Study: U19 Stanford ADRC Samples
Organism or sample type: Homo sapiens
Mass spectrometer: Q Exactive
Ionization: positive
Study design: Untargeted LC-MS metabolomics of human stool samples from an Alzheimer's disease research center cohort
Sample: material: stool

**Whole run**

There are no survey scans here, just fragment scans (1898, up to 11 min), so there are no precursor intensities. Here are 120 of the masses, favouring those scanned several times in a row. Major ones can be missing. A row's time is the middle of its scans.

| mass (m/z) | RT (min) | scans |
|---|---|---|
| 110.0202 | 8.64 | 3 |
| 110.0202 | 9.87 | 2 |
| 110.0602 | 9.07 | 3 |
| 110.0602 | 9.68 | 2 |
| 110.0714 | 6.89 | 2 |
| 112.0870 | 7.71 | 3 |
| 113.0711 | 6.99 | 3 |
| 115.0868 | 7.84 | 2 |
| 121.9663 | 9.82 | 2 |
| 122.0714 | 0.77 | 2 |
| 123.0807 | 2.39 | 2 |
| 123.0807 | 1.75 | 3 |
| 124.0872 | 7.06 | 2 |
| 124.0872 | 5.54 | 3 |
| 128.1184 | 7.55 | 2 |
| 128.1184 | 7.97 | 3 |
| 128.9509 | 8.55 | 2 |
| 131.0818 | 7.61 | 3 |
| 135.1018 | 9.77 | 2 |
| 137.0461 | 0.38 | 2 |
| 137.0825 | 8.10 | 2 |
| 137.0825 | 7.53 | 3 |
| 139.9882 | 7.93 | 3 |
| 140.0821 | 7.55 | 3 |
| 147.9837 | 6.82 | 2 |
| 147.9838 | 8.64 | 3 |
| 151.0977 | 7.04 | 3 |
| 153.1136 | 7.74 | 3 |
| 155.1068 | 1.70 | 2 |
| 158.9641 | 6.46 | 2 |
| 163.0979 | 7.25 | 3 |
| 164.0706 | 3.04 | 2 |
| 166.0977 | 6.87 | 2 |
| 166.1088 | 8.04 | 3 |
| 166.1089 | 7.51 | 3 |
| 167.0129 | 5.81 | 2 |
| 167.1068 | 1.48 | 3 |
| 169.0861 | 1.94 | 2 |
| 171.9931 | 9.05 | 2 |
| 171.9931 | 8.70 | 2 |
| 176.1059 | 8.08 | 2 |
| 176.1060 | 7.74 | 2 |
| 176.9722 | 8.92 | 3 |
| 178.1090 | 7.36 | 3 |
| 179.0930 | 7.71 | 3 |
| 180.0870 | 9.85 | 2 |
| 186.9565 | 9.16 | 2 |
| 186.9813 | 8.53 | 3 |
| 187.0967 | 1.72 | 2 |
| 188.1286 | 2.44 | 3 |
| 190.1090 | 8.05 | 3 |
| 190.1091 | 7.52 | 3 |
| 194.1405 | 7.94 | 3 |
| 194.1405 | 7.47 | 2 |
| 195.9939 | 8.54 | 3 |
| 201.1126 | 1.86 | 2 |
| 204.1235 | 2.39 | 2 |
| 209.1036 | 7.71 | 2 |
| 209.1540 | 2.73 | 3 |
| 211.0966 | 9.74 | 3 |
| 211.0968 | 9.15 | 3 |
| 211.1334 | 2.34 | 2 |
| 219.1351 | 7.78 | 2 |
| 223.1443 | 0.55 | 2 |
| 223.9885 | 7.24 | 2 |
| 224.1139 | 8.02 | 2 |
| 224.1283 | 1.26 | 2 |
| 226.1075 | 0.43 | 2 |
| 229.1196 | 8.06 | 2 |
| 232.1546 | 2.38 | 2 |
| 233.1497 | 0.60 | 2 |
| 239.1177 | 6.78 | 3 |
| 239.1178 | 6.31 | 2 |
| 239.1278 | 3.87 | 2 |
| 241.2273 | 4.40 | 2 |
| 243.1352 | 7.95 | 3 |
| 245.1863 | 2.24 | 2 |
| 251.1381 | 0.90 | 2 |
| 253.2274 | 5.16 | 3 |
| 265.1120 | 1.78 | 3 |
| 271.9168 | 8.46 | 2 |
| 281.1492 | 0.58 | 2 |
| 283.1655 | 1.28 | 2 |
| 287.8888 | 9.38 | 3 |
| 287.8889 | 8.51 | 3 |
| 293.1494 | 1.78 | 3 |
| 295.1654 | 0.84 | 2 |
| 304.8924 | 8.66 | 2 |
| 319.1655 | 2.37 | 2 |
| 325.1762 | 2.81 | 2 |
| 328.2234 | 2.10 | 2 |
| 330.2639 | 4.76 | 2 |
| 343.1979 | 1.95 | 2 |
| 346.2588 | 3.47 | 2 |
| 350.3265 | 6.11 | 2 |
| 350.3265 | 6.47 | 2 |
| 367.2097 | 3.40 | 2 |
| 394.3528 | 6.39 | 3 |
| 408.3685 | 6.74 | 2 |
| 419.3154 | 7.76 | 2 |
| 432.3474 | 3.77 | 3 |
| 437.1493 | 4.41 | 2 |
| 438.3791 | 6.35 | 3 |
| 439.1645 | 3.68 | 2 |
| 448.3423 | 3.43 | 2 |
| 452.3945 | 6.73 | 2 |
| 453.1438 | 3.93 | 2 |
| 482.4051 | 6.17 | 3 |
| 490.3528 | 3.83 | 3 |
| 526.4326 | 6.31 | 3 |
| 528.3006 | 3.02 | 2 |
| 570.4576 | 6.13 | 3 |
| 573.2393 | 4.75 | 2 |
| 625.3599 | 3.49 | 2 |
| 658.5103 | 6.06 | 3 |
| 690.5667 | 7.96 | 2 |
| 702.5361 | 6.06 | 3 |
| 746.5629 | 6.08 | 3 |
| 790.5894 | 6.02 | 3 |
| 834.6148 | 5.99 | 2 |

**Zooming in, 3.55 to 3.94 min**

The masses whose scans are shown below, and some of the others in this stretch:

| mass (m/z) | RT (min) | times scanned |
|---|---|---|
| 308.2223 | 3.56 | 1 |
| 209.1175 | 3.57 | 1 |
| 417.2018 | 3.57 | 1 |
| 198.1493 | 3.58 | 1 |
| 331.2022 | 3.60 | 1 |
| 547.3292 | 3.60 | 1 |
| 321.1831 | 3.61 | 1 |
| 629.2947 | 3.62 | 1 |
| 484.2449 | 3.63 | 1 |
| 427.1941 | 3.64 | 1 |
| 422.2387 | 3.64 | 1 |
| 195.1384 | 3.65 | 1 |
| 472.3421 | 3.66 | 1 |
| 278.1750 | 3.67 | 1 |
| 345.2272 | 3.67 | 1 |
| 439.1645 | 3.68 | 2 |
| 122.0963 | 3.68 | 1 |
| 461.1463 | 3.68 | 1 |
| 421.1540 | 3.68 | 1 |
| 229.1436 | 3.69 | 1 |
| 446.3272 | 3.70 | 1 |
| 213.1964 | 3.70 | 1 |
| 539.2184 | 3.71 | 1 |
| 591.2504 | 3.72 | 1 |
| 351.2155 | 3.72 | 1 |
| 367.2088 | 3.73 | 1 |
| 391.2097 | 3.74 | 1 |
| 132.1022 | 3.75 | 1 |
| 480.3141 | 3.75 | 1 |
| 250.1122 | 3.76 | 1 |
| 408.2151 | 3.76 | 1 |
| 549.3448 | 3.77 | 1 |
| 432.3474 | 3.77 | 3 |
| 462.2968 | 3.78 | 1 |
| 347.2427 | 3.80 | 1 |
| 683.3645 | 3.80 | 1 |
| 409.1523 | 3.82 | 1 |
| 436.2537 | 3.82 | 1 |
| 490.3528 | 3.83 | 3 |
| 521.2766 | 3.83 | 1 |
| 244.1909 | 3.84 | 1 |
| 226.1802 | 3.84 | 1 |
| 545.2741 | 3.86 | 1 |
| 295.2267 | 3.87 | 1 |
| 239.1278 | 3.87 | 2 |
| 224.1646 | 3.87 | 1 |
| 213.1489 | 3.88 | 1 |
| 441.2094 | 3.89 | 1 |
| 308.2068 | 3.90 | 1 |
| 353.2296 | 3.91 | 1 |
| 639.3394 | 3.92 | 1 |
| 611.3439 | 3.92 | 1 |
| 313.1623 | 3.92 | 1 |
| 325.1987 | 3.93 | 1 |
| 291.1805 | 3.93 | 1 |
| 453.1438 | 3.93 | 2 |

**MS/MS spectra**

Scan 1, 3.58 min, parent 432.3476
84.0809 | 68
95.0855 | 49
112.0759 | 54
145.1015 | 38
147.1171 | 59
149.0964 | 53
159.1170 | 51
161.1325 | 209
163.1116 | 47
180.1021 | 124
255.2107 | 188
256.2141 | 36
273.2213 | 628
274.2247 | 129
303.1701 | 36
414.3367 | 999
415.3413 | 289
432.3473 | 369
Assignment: C27H46NO3+; most likely C27H45NO3 as [M+H]+. No structure assigned. Confidence 0.97. Class: Steroids and steroid derivatives.
Peaks:
- 84.0809 C5H10N+
- 95.0855 C7H11+
- 112.0759 C6H10NO+
- 147.1171 C11H15+
- 149.0964 C10H13O+
- 159.1170 C12H15+
- 161.1325 C12H17+
- 163.1116 C11H15O+
- 180.1021 C10H14NO2+
- 255.2107 C19H27+
- 273.2213 C19H29O+
- 414.3367 C27H44NO2+ loss of H2O
- 432.3473 C27H46NO3+ (precursor)
Structure candidates for C27H45NO3 [M+H]+, most likely first:
- CC1CNC2(OC3CC4C5CCC6CC(O)CCC6(C)C5CCC4(C)C3C2C)C(O)C1, p=0.09
- CC1CNC2C(C)C3C(CC4C5CCC6CC(O)CCC6(C)C5CCC43C)OC2(O)C1, p=0.04
- CC1CNC2(CC1O)OC1CC3C4CCC5CC(O)CCC5(C)C4CCC3(C)C1C2C, p=0.04
- none of these, p=0.83

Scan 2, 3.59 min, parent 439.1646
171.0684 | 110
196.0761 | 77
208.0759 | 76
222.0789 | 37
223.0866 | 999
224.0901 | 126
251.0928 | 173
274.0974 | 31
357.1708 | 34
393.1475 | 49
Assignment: C22H24ClN6O2+; most likely C22H23ClN6O2 as [M+H]+. No structure assigned. Confidence 0.98.
Peaks:
- 171.0684 C8H12ClN2+
- 196.0761 C13H10NO+
- 208.0759 C14H10NO+
- 223.0866 C14H11N2O+
- 251.0928 C14H11N4O+

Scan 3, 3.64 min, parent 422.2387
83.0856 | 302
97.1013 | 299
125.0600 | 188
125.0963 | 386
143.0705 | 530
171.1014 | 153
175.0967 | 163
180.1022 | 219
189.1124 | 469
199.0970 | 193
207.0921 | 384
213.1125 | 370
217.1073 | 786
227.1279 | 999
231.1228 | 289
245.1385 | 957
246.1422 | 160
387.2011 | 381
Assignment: The ion is C19H36NO9+. Confidence 1.00.
Peaks:
- 83.0856 C6H11+
- 97.1013 C7H13+
- 125.0600 C7H9O2+
- 125.0963 C8H13O+
- 143.0705 C7H11O3+
- 171.1014 C9H15O3+
- 175.0967 C8H15O4+
- 180.1022 C10H14NO2+
- 189.1124 C9H17O4+
- 199.0970 C10H15O4+
- 213.1125 C11H17O4+
- 217.1073 C10H17O5+
- 227.1279 C12H19O4+
- 231.1228 C11H19O5+
- 245.1385 C12H21O5+
- 387.2011 C19H31O8+ loss of H2O + NH3

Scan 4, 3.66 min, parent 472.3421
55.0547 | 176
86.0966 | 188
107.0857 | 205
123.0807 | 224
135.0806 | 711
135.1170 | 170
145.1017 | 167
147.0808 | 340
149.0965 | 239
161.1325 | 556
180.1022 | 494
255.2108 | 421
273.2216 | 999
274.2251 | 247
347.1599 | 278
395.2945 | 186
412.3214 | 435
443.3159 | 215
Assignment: The ion is C29H46NO4+. Confidence 0.99.
Peaks:
- 55.0547 C4H7+
- 86.0966 C5H12N+
- 107.0857 C8H11+
- 123.0807 C8H11O+
- 135.0806 C9H11O+
- 135.1170 C10H15+
- 145.1017 C11H13+
- 147.0808 C10H11O+
- 149.0965 C10H13O+
- 161.1325 C12H17+
- 180.1022 C10H14NO2+
- 255.2108 C19H27+
- 273.2216 C19H29O+
- 395.2945 C27H39O2+ loss of C2H7NO2
- 412.3214 C27H42NO2+ loss of C2H4O2
- 443.3159 C28H43O4+ loss of CH3N

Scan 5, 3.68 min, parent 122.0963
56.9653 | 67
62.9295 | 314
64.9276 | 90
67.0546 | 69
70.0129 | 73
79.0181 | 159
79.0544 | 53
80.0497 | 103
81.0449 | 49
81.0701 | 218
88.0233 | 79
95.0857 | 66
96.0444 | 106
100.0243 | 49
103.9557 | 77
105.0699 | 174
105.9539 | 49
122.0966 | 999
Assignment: Ion formula probably C8H12N+. Possibly formed in the source.

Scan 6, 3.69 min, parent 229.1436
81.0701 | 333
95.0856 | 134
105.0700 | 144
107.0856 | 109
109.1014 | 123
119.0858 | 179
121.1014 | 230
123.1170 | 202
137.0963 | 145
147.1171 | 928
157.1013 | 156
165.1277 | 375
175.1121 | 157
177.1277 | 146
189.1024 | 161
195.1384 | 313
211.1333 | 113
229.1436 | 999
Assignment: [M+H]+ of C12H20O4. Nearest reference: FA 12:2;O2; the fit is partial.
Peaks:
- 81.0701 C6H9+
- 95.0856 C7H11+
- 105.0700 C8H9+
- 107.0856 C8H11+
- 109.1014 C8H13+
- 119.0858 C9H11+
- 121.1014 C9H13+
- 123.1170 C9H15+
- 147.1171 C11H15+
- 157.1013 C12H13+
- 165.1277 C11H17O+ loss of CH2O2 + H2O
- 175.1121 C12H15O+ loss of 3 H2O
- 229.1436 C12H21O4+ (precursor)

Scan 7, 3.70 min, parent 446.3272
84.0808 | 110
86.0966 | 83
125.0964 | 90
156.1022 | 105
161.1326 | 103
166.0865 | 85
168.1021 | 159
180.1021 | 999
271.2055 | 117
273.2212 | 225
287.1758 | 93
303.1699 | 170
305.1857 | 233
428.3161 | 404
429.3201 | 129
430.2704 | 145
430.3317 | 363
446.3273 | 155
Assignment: Ion formula probably C27H44NO4+. Confidence 0.76.
Peaks:
- 84.0808 C5H10N+
- 86.0966 C5H12N+
- 125.0964 C8H13O+
- 156.1022 C8H14NO2+
- 161.1326 C12H17+
- 166.0865 C9H12NO2+
- 168.1021 C9H14NO2+
- 180.1021 C10H14NO2+
- 271.2055 C19H27O+
- 273.2212 C19H29O+
- 428.3161 C27H42NO3+ loss of H2O
- 446.3273 C27H44NO4+ (precursor)

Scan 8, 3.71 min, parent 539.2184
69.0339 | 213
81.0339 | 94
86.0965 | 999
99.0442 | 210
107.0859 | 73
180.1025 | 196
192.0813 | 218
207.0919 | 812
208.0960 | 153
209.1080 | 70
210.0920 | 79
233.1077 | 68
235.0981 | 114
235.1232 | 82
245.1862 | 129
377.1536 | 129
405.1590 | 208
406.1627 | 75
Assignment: Small ions: 107.0859 C8H11+, 99.0442 C5H7O2+, 86.0965 C5H12N+, 81.0339 C5H5O+, 69.0339 C4H5O+. Often a marker: 86.0965 (leucine or isoleucine immonium); isomers are possible. Ranked ion formulas (unconfirmed): C20H35N4O13+, score 0.08.

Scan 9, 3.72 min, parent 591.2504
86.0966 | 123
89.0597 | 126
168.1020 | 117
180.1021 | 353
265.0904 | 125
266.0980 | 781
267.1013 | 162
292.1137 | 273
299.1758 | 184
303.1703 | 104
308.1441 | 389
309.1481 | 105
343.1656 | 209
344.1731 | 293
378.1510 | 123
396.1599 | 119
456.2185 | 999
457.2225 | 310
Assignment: C33H36FN2O7+; most likely C33H35FN2O7 as [M+H]+. No structure assigned. Confidence 0.93.
Peaks:
- 86.0966 C5H12N+
- 168.1020 C9H14NO2+
- 180.1021 C10H14NO2+
- 265.0904 C17H12FNO+•
- 266.0980 C17H13FNO+
- 292.1137 C19H15FNO+
- 303.1703 C17H23N2O3+
- 344.1731 C19H24N2O4+•
- 378.1510 C23H21FNO3+

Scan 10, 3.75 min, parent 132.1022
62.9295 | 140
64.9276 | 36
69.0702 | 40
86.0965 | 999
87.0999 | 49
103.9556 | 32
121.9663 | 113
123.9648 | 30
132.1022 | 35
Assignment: C6H14NO2+; most likely C6H13NO2 as [M+H]+. No structure assigned. Confidence 1.00. Class: Carboxylic acids and derivatives.
Peaks:
- 86.0965 C5H12N+ loss of CH2O2
- 132.1022 C6H14NO2+ (precursor)
Structure candidates for C6H13NO2 [M+H]+, most likely first:
- Leucine, CC(C)CC(N)C(=O)O, p=0.34
- Isoleucine, CCC(C)C(N)C(=O)O, p=0.13
- none of these, p=0.53

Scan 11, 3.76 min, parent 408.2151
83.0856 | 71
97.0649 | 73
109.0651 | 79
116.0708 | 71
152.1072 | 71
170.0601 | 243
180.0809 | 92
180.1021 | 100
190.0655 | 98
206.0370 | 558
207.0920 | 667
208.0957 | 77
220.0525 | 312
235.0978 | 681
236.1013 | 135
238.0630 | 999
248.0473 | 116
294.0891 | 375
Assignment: C21H26N7O2+; most likely C21H22N6O2 as [M+NH4]+. No structure assigned. Confidence 0.94.
Peaks:
- 83.0856 C6H11+
- 97.0649 C6H9O+
- 109.0651 C7H9O+
- 116.0708 C5H10NO2+
- 152.1072 C9H14NO+
- 170.0601 C11H8NO+
- 180.0809 C13H10N+
- 180.1021 C10H14NO2+
- 190.0655 C14H8N+
- 207.0920 C14H11N2+
- 220.0525 C15H8O2+•
- 235.0978 C14H11N4+

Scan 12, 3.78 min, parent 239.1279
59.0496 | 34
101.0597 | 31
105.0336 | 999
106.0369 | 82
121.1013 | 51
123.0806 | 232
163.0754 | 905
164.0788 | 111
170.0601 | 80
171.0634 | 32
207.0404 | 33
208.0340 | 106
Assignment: C13H19O4+; most likely C13H18O4 as [M+H]+. No structure assigned. Confidence 0.94.
Peaks:
- 105.0336 C7H5O+
- 121.1013 C9H13+
- 123.0806 C8H11O+
- 163.0754 C10H11O2+ loss of C3H8O2
Structure candidates for C13H18O4 [M+H]+, most likely first:
- 2-[2-(2-methoxyethoxy)ethoxy]-1-phenylethanone, COCCOCCOCC(=O)c1ccccc1, p=0.14
- 1-(2-hydroxypropoxy)propan-2-yl benzoate, CC(O)COCC(C)OC(=O)c1ccccc1, p=0.09
- none of these, p=0.77

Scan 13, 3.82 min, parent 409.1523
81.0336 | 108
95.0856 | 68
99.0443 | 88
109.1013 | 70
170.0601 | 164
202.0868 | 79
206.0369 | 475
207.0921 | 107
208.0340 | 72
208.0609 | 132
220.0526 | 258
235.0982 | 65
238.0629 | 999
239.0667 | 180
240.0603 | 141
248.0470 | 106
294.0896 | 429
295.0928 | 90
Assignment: [M+H]+ of C20H25ClN2O5: amlodipine, CCOC(=O)C1=C(COCCN)NC(C)=C(C(=O)OC)C1c1ccccc1Cl. Confidence 0.95.
Peaks:
- 81.0336 C5H5O+
- 95.0856 C7H11+
- 99.0443 C5H7O2+
- 109.1013 C8H13+
- 170.0601 C11H8NO+
- 202.0868 C12H12NO2+
- 206.0369 C11H9ClNO+
- 207.0921 C14H11N2+
- 208.0609 C10H10NO4+
- 220.0526 C12H11ClNO+
- 238.0629 C12H13ClNO2+
- 248.0470 C13H11ClNO2+
- 294.0896 C15H17ClNO3+
Structure candidates for C20H25ClN2O5 [M+H]+, most likely first:
- amlodipine, CCOC(=O)C1=C(COCCN)NC(C)=C(C(=O)OC)C1c1ccccc1Cl, p=0.95
- none of these, p=0.05

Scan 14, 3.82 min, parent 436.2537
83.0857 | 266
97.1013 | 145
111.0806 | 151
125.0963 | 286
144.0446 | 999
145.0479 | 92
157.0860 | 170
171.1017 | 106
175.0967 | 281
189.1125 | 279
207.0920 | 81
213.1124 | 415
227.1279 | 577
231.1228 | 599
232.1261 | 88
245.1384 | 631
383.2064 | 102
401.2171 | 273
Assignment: The ion is C20H38NO9+. Confidence 0.98. Class: Glycerolipids.
Peaks:
- 83.0857 C6H11+
- 97.1013 C7H13+
- 111.0806 C7H11O+
- 125.0963 C8H13O+
- 157.0860 C8H13O3+
- 171.1017 C9H15O3+
- 175.0967 C8H15O4+
- 189.1125 C9H17O4+
- 213.1124 C11H17O4+
- 227.1279 C12H19O4+
- 231.1228 C11H19O5+
- 245.1384 C12H21O5+
- 383.2064 C20H31O7+ loss of 2 H2O + NH3
- 401.2171 C20H33O8+ loss of H2O + NH3

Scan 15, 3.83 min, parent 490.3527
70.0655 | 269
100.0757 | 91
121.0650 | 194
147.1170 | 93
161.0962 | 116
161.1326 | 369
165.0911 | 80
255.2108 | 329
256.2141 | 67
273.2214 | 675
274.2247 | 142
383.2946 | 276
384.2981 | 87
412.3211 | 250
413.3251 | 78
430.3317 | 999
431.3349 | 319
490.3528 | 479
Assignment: The ion is C29H48NO5+. Confidence 1.00.
Peaks:
- 70.0655 C4H8N+
- 100.0757 C5H10NO+
- 121.0650 C8H9O+
- 147.1170 C11H15+
- 161.0962 C11H13O+
- 161.1326 C12H17+
- 165.0911 C10H13O2+
- 255.2108 C19H27+
- 273.2214 C19H29O+
- 383.2946 C26H39O2+
- 412.3211 C27H42NO2+ loss of C2H6O3
- 430.3317 C27H44NO3+ loss of C2H4O2
- 490.3528 C29H48NO5+ (precursor)

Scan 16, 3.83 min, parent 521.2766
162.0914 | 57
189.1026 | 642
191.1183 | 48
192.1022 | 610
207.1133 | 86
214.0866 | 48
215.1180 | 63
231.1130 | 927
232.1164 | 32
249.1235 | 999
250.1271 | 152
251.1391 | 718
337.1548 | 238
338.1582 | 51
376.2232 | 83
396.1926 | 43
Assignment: Ranked ion formulas (unconfirmed): C29H37N4O5+, score 0.13.

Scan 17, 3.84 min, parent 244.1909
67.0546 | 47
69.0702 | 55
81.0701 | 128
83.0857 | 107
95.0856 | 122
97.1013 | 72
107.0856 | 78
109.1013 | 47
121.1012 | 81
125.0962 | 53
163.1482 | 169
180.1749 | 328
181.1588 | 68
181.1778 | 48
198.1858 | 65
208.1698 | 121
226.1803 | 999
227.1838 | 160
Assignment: C13H26NO3+; most likely C13H25NO3 as [M+H]+. No structure assigned. Confidence 0.97.
Peaks:
- 67.0546 C5H7+
- 69.0702 C5H9+
- 81.0701 C6H9+
- 83.0857 C6H11+
- 95.0856 C7H11+
- 97.1013 C7H13+
- 107.0856 C8H11+
- 109.1013 C8H13+
- 121.1012 C9H13+
- 125.0962 C8H13O+
- 163.1482 C12H19+
- 180.1749 C12H22N+ loss of CH2O2 + H2O
- 181.1588 C12H21O+ loss of CH5NO2
- 198.1858 C12H24NO+ loss of CH2O2
- 208.1698 C13H22NO+ loss of 2 H2O
- 226.1803 C13H24NO2+ loss of H2O
Structure candidates for C13H25NO3 [M+H]+, most likely first:
- 13-amino-13-oxotridecanoic acid, NC(=O)CCCCCCCCCCCC(=O)O (in silico), p=0.21
- none of these, p=0.79

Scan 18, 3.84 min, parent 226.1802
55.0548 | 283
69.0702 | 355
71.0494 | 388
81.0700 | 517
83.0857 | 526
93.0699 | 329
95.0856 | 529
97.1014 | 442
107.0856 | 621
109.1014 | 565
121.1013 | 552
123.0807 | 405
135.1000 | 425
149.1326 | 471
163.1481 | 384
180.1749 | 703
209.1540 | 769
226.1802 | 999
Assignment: Elutes with scan 17, and together they fit one molecule, C13H25NO3, as [M+H]+ there and [M+H-H2O]+ here. So this ion is probably C13H24NO2+.
Peaks:
- 55.0548 C4H7+
- 69.0702 C5H9+
- 71.0494 C4H7O+
- 81.0700 C6H9+
- 83.0857 C6H11+
- 93.0699 C7H9+
- 95.0856 C7H11+
- 97.1014 C7H13+
- 107.0856 C8H11+
- 109.1014 C8H13+
- 121.1013 C9H13+
- 123.0807 C8H11O+
- 149.1326 C11H17+ loss of C2H7NO2
- 163.1481 C12H19+ loss of CH5NO2
- 180.1749 C12H22N+ loss of CH2O2
- 209.1540 C13H21O2+ loss of NH3
- 226.1802 C13H24NO2+ (precursor)

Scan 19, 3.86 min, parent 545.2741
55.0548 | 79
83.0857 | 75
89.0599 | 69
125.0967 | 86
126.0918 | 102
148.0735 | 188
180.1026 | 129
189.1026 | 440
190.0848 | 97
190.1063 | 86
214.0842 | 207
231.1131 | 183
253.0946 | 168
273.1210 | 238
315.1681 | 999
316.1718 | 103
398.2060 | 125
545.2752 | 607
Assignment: Small ions: 126.0918 C7H12NO+, 125.0967 C8H13O+, 89.0599 C4H9O2+, 83.0857 C6H11+, 55.0548 C4H7+.

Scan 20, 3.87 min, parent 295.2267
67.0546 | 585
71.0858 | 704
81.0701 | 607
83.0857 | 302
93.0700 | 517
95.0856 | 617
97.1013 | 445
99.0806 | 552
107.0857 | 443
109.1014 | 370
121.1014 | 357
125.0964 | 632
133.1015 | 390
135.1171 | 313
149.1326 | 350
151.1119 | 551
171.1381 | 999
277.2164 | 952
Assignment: The ion is C18H31O3+. Confidence 1.00.
Peaks:
- 67.0546 C5H7+
- 71.0858 C5H11+
- 81.0701 C6H9+
- 83.0857 C6H11+
- 93.0700 C7H9+
- 95.0856 C7H11+
- 97.1013 C7H13+
- 99.0806 C6H11O+
- 107.0857 C8H11+
- 109.1014 C8H13+
- 121.1014 C9H13+
- 125.0964 C8H13O+
- 133.1015 C10H13+
- 135.1171 C10H15+
- 149.1326 C11H17+
- 151.1119 C10H15O+
- 171.1381 C10H19O2+
- 277.2164 C18H29O2+ loss of H2O

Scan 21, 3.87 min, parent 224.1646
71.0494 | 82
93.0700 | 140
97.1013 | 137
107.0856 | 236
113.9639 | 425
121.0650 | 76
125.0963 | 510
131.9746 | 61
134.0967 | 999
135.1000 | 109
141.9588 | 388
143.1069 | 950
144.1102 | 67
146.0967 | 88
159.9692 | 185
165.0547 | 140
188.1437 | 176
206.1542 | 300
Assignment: The ion is C13H22NO2+. Confidence 1.00.
Peaks:
- 71.0494 C4H7O+
- 93.0700 C7H9+
- 97.1013 C7H13+
- 107.0856 C8H11+
- 121.0650 C8H9O+
- 125.0963 C8H13O+ loss of C5H9NO
- 134.0967 C9H12N+ loss of C4H10O2
- 143.1069 C8H15O2+ loss of C5H7N
- 146.0967 C10H12N+
- 188.1437 C13H18N+ loss of 2 H2O
- 206.1542 C13H20NO+ loss of H2O

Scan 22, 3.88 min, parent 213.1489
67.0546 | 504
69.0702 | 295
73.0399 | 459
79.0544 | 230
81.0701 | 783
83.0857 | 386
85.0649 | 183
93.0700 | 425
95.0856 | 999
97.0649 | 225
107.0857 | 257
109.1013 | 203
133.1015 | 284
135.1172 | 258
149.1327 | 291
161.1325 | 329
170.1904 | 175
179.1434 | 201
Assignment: The ion is C12H21O3+. Confidence 1.00.
Peaks:
- 67.0546 C5H7+
- 69.0702 C5H9+
- 79.0544 C6H7+
- 81.0701 C6H9+
- 83.0857 C6H11+
- 85.0649 C5H9O+
- 93.0700 C7H9+
- 95.0856 C7H11+
- 97.0649 C6H9O+
- 107.0857 C8H11+
- 109.1013 C8H13+
- 133.1015 C10H13+
- 135.1172 C10H15+ loss of C2H6O3
- 149.1327 C11H17+ loss of CH2O2 + H2O

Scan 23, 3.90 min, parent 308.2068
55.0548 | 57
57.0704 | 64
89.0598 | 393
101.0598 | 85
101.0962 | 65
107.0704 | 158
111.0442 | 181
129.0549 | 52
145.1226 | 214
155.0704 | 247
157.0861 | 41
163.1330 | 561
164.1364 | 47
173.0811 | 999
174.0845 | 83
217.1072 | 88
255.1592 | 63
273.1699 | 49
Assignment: The ion is C14H30NO6+. Confidence 1.00.
Peaks:
- 55.0548 C4H7+
- 57.0704 C4H9+
- 89.0598 C4H9O2+
- 101.0598 C5H9O2+
- 101.0962 C6H13O+
- 107.0704 C4H11O3+
- 111.0442 C6H7O2+
- 129.0549 C6H9O3+
- 145.1226 C8H17O2+
- 155.0704 C8H11O3+
- 157.0861 C8H13O3+
- 163.1330 C8H19O3+
- 255.1592 C14H23O4+ loss of 2 H2O + NH3
- 273.1699 C14H25O5+ loss of H2O + NH3

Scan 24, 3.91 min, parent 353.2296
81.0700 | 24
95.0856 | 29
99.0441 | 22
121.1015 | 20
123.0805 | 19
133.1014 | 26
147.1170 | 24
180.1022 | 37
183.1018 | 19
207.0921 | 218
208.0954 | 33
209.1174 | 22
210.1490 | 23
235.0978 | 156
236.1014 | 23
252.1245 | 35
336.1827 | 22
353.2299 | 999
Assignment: The ion is C18H34NaO5+. A better scan would help confirm this.

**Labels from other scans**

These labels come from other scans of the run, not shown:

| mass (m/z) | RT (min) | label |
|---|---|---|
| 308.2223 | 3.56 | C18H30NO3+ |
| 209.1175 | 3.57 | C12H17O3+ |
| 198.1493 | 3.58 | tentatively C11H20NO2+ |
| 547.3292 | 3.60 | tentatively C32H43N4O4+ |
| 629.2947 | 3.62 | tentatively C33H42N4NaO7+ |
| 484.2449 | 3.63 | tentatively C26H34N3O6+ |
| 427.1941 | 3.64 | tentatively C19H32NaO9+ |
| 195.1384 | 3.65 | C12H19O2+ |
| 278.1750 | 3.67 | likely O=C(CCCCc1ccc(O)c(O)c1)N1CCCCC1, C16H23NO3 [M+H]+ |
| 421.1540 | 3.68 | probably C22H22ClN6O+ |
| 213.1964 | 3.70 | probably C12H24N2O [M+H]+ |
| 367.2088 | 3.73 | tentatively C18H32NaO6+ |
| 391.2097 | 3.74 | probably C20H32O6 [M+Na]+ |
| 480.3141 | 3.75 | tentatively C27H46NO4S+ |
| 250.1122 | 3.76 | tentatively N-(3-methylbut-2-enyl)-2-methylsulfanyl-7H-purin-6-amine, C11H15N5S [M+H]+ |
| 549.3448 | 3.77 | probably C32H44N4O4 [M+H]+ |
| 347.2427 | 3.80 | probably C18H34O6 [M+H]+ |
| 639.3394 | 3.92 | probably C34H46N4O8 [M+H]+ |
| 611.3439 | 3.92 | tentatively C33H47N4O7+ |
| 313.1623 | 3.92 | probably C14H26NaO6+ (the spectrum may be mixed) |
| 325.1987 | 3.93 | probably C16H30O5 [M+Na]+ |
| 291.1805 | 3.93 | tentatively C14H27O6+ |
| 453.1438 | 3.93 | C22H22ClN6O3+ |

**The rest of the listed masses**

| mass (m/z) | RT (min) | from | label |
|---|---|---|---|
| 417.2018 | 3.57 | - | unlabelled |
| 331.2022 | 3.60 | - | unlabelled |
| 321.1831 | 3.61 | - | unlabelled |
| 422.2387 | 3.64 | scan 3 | C19H36NO9+ |
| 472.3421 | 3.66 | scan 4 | C29H46NO4+ |
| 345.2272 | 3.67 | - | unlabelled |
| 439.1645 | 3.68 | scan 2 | probably C22H23ClN6O2 [M+H]+ |
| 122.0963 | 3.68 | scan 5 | tentatively C8H12N+ |
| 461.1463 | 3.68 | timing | probably [M+Na]+ of the molecule that gives 439.1645 (C22H23ClN6O2) |
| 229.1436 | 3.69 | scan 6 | tentatively FA 12:2;O2 or an isomer, C12H20O4 [M+H]+ |
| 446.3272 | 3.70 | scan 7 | tentatively C27H44NO4+ |
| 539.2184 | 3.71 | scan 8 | unlabelled |
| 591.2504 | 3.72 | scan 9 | probably C33H35FN2O7 [M+H]+ |
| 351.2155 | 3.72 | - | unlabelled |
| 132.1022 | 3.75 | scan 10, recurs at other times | probably C6H13NO2 [M+H]+ (perhaps background, or a peak's tail) |
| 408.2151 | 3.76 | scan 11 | probably C21H22N6O2 [M+NH4]+ |
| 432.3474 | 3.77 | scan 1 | probably C27H45NO3 [M+H]+ |
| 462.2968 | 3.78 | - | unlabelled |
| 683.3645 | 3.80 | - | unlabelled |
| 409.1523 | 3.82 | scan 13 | amlodipine, C20H25ClN2O5 [M+H]+ |
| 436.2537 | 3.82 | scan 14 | C20H38NO9+ |
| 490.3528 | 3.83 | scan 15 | C29H48NO5+ |
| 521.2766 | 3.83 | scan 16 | unlabelled |
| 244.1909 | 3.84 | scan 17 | probably C13H25NO3 [M+H]+ |
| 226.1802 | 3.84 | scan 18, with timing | probably [M+H-H2O]+ of the molecule that gives 244.1909 (C13H25NO3) |
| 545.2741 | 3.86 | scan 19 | unlabelled |
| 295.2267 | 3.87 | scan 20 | C18H31O3+ |
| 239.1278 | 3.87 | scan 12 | probably C13H18O4 [M+H]+ |
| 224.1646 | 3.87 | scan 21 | C13H22NO2+ |
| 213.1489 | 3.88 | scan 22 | C12H21O3+ |
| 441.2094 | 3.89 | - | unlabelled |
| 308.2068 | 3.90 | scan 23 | C14H30NO6+ |
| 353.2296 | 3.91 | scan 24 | probably C18H34NaO5+ |

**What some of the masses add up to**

- At 3.68 min, 2 masses probably come from one molecule, C22H23ClN6O2: 439.1645 [M+H]+ and 461.1463 [M+Na]+.
- At 3.84 min, 2 masses probably come from one molecule, C13H25NO3: 244.1909 [M+H]+ and 226.1802 [M+H-H2O]+.